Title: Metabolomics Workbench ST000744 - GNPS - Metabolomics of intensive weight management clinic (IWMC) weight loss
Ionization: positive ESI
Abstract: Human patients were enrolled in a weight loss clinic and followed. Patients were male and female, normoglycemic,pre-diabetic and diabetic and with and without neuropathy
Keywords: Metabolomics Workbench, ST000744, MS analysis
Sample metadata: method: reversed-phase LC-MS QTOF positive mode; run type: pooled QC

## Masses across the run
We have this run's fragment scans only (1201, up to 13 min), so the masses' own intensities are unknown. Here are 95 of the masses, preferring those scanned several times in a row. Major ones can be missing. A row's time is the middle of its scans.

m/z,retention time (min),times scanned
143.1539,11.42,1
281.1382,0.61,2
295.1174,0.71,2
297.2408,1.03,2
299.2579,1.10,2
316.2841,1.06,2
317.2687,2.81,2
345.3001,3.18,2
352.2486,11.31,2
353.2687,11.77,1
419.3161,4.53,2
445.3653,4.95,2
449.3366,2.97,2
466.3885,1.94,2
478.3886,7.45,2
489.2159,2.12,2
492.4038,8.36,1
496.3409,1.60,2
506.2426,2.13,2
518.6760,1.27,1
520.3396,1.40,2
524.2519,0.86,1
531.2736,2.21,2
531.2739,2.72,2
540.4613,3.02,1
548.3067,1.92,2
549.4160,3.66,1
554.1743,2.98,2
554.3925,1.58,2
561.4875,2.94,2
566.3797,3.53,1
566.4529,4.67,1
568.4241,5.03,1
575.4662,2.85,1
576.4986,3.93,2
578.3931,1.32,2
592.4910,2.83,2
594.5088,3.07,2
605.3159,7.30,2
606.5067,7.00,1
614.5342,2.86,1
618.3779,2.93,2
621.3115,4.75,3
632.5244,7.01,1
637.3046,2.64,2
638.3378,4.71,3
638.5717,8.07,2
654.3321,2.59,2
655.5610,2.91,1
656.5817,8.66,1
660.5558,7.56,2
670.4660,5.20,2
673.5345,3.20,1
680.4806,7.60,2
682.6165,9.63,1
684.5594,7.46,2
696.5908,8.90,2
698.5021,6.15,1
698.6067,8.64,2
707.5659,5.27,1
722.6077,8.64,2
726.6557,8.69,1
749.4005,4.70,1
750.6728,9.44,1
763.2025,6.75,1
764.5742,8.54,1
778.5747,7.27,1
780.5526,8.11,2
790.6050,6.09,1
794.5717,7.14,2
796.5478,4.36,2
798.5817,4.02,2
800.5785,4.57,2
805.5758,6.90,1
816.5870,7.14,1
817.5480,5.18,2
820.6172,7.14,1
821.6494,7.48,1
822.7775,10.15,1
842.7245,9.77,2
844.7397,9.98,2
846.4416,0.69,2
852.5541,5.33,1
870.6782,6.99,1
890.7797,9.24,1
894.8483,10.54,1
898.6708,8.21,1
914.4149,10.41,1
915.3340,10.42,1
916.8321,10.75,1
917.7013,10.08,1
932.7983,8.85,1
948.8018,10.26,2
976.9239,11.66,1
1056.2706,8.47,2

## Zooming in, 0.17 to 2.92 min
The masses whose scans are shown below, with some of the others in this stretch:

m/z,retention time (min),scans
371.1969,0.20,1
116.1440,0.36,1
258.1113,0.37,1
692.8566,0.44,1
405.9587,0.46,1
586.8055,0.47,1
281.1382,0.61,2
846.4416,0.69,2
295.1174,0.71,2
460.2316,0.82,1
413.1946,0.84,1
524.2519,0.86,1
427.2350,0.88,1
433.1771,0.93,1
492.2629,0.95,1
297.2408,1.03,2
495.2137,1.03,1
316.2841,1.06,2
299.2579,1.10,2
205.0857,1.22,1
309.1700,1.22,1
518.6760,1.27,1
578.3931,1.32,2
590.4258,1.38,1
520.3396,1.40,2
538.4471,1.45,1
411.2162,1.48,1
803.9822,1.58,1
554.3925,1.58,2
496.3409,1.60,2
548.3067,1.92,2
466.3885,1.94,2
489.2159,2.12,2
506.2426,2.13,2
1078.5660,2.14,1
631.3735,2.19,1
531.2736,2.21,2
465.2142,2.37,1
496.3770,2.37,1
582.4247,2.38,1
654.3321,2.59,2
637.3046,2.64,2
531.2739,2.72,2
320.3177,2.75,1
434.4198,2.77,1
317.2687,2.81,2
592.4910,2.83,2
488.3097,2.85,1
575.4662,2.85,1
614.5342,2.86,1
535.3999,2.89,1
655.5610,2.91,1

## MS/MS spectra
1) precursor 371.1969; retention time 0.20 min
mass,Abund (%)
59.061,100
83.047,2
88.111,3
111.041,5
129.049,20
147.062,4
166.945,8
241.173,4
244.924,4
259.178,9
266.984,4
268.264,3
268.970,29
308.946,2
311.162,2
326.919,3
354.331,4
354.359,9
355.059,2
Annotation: Fragments with one fitting formula: 59.061 C2H7N2+. Ranked ion formulas (unconfirmed): C21H27N2O4+, score 0.19.

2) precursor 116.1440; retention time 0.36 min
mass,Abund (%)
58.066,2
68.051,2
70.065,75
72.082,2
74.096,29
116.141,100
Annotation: Fragments with one fitting formula: 74.096 C4H12N+.

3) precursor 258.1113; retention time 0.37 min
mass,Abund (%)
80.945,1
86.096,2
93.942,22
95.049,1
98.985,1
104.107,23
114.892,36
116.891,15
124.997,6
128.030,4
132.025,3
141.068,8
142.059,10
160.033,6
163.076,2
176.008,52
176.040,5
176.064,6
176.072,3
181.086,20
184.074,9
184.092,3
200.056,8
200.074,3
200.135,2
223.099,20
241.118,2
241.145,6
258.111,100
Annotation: The ion is C8H21NO6P+.

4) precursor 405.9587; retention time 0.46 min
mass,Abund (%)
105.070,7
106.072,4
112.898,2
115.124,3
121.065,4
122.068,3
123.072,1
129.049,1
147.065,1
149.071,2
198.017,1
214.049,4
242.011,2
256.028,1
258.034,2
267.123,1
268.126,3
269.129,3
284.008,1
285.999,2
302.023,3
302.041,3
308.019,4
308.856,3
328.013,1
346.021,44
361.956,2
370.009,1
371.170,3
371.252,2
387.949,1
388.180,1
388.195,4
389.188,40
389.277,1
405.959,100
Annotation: Fragments with one fitting formula: 121.065 C8H9O+, 105.070 C8H9+.

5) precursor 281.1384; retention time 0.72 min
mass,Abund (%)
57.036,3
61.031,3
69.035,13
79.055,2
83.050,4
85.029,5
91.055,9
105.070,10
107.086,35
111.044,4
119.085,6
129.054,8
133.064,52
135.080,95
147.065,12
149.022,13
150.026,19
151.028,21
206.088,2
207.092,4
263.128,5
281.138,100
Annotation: The ion is C15H21O5+.
Peak formulas, by exact mass:
- 281.138 precursor
- 263.128 C15H19O4+ (loss of H2O)
- 149.022 C8H5O3+
- 147.065 C6H11O4+
- 135.080 C9H11O+
- 133.064 C9H9O+
- 129.054 C6H9O3+
- 119.085 C9H11+
- 111.044 C6H7O2+
- 107.086 C8H11+
- 105.070 C8H9+
- 91.055 C7H7+
- 85.029 C4H5O2+
- 83.050 C5H7O+

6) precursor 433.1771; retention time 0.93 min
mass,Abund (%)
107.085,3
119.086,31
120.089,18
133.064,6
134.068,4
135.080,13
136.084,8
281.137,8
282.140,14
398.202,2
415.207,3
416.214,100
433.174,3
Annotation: Fragments with one fitting formula: 135.080 C9H11O+, 119.086 C9H11+.

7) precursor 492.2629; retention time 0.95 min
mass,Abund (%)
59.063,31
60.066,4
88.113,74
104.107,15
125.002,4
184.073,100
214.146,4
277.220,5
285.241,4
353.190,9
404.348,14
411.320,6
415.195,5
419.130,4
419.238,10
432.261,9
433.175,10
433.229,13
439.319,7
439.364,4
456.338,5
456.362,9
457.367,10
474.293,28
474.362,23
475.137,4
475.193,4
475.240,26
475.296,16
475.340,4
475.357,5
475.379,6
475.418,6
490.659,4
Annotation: Fragments with one fitting formula: 104.107 C5H14NO+, 88.113 C5H14N+. Commonly read as 104.107 (choline), though other structures fit.

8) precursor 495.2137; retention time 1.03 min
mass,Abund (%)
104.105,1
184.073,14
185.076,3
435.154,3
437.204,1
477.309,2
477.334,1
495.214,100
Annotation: Ranked ion formulas (unconfirmed): C27H31N2O7+, score 0.13.

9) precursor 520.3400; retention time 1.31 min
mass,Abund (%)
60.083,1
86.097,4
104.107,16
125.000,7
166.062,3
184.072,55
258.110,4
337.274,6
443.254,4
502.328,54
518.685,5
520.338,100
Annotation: Level 3: LPC 18:2 | C26H50NO7P | [M+H]+.
Peak formulas, by exact mass:
- 520.338 precursor
- 502.328 C26H49NO6P+ (loss of H2O)
- 443.254 C23H40O6P+
- 337.274 C21H37O3+
- 258.110 C8H21NO6P+
- 184.072 C5H15NO4P+
- 166.062 C5H13NO3P+
- 125.000 C2H6O4P+
- 104.107 C5H14NO+
- 86.097 C5H12N+

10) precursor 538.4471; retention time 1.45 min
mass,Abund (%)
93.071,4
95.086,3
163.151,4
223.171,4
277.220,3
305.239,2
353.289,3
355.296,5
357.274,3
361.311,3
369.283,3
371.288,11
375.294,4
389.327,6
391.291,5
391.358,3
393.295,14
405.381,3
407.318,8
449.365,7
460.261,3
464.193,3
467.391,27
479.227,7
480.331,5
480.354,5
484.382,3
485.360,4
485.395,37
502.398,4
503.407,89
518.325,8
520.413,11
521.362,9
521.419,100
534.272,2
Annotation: Precursor loses NH3 to 521.419, H2O + NH3 to 503.407.

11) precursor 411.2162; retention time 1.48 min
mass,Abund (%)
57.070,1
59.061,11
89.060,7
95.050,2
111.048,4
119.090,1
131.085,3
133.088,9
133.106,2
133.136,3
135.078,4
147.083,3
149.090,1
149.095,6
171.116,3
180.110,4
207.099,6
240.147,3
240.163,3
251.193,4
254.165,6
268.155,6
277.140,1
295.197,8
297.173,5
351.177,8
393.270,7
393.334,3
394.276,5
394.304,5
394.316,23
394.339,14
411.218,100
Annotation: Fragments with one fitting formula: 171.116 C13H15+, 131.085 C10H11+, 89.060 C4H9O2+, 59.061 C2H7N2+. Commonly read as 89.060 (polyethylene glycol unit), though other structures fit.

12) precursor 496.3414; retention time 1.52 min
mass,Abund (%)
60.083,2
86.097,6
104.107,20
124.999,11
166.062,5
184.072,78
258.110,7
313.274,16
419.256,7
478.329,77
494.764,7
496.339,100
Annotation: Lipid: LPC 16:0 (C24H50NO7P, [M+H]+).
Peak formulas, by exact mass:
- 496.339 precursor
- 478.329 C24H49NO6P+ (loss of H2O)
- 419.256 C21H40O6P+
- 313.274 C19H37O3+
- 258.110 C8H21NO6P+
- 184.072 C5H15NO4P+
- 166.062 C5H13NO3P+
- 124.999 C2H6O4P+
- 104.107 C5H14NO+
- 86.097 C5H12N+

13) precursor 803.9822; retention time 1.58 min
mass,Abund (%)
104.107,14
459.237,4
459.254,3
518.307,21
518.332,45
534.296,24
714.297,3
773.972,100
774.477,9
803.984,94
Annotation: Precursor loses CH2O to 773.972. Fragments with one fitting formula: 104.107 C5H14NO+.

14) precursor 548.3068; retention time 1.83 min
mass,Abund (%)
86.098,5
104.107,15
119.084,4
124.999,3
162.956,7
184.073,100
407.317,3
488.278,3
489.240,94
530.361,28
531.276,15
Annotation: Level 4: C22H42N7O9+.
Peak formulas, by exact mass:
- 531.276 C22H39N6O9+ (loss of NH3)
- 489.240 C20H35N5O9+•
- 119.084 C9H11+
- 104.107 C5H14NO+

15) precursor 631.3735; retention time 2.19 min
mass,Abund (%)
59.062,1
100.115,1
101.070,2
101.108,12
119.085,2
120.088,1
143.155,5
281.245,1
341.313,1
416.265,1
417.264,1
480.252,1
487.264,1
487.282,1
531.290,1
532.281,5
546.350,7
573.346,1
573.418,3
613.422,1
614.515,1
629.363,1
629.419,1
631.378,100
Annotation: Fragments with one fitting formula: 119.085 C9H11+, 101.108 C5H13N2+, 101.070 C4H9N2O+.

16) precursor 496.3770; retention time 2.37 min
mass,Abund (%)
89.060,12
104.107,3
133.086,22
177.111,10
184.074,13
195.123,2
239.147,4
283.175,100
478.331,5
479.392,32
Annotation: Ion formula probably C25H55NO6P+.

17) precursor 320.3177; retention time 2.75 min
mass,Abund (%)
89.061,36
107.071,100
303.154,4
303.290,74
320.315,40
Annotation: Tentatively 2-(2-tetradecoxyethoxy)ethanol, CCCCCCCCCCCCCCOCCOCCO or a related isomer (C18H38O3, [M+NH4]+).
Peak formulas, by exact mass:
- 320.315 precursor
- 303.290 C18H39O3+ (loss of NH3)
- 107.071 C4H11O3+

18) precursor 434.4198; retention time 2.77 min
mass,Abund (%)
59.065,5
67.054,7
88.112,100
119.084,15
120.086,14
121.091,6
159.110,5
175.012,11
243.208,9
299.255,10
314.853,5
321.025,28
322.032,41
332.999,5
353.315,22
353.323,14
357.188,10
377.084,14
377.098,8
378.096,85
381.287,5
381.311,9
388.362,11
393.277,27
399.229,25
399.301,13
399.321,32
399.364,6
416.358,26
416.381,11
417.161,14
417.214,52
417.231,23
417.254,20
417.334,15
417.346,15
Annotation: Fragments with one fitting formula: 88.112 C5H14N+, 67.054 C5H7+.

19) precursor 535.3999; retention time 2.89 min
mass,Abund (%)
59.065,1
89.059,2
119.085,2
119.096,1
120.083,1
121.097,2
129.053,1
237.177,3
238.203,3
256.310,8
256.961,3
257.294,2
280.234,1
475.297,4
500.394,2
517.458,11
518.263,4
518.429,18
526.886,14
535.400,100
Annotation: Fragments with one fitting formula: 121.097 C4H13N2O2+, 119.085 C9H11+, 89.059 C4H9O2+.

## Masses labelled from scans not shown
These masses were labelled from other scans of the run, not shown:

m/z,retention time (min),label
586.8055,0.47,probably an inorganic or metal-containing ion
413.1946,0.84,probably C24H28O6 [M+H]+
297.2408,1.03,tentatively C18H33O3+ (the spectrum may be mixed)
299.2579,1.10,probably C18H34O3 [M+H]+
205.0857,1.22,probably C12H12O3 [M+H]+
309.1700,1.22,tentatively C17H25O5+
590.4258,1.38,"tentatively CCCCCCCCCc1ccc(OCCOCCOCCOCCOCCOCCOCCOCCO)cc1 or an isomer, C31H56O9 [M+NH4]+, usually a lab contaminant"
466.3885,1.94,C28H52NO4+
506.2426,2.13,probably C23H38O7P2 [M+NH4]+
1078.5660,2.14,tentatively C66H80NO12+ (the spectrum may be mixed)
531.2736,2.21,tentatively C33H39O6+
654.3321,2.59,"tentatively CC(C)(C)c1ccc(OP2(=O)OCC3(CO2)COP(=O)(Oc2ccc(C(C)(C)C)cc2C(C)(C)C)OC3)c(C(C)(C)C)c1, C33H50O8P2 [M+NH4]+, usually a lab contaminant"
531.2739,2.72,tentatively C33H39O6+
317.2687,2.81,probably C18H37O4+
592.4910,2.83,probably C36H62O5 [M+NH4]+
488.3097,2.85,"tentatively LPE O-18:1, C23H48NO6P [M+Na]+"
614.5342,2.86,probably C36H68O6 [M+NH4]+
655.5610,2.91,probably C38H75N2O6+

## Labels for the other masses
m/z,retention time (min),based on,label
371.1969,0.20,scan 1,unassigned
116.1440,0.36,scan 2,unassigned
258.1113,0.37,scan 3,probably C8H21NO6P+
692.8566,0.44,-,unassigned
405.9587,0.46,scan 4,unassigned
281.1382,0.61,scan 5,C15H21O5+
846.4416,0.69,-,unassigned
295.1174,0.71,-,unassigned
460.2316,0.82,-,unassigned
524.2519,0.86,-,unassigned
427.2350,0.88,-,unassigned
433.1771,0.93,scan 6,unassigned
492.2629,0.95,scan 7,unassigned
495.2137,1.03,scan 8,unassigned
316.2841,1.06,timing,probably [M+NH4]+ of the molecule that gives 299.2579 (C18H34O3)
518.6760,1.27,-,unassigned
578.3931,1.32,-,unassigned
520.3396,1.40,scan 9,"LPC 18:2, C26H50NO7P [M+H]+"
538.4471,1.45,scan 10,unassigned
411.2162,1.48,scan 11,unassigned
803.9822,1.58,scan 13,unassigned
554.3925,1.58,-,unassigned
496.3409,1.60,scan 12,"LPC 16:0, C24H50NO7P [M+H]+"
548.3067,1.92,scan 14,C22H42N7O9+
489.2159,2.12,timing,probably [M+H]+ of the molecule that gives 506.2426 (C23H38O7P2)
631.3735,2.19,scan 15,unassigned
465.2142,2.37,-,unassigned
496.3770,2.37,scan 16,tentatively C25H55NO6P+
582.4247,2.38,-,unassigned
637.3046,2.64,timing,"probably [M+H]+ of the molecule that gives 654.3321 (C33H50O8P2), usually a lab contaminant"
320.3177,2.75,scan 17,"tentatively 2-(2-tetradecoxyethoxy)ethanol or an isomer, C18H38O3 [M+NH4]+, usually a lab contaminant"
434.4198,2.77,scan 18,unassigned
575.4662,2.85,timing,probably [M+H]+ of the molecule that gives 592.4910 (C36H62O5)
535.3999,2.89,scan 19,unassigned

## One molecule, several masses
- At 1.10 min, 2 masses probably come from one molecule, C18H34O3: 299.2579 [M+H]+ and 316.2841 [M+NH4]+.
- At 2.13 min, 2 masses probably come from one molecule, C23H38O7P2: 506.2426 [M+NH4]+ and 489.2159 [M+H]+.
- At 2.59 min, 2 masses probably come from one molecule, tentatively CC(C)(C)c1ccc(OP2(=O)OCC3(CO2)COP(=O)(Oc2ccc(C(C)(C)C)cc2C(C)(C)C)OC3)c(C(C)(C)C)c1 (C33H50O8P2), usually a lab contaminant: 654.3321 [M+NH4]+ and 637.3046 [M+H]+.
- At 2.83 min, 2 masses probably come from one molecule, C36H62O5: 592.4910 [M+NH4]+ and 575.4662 [M+H]+.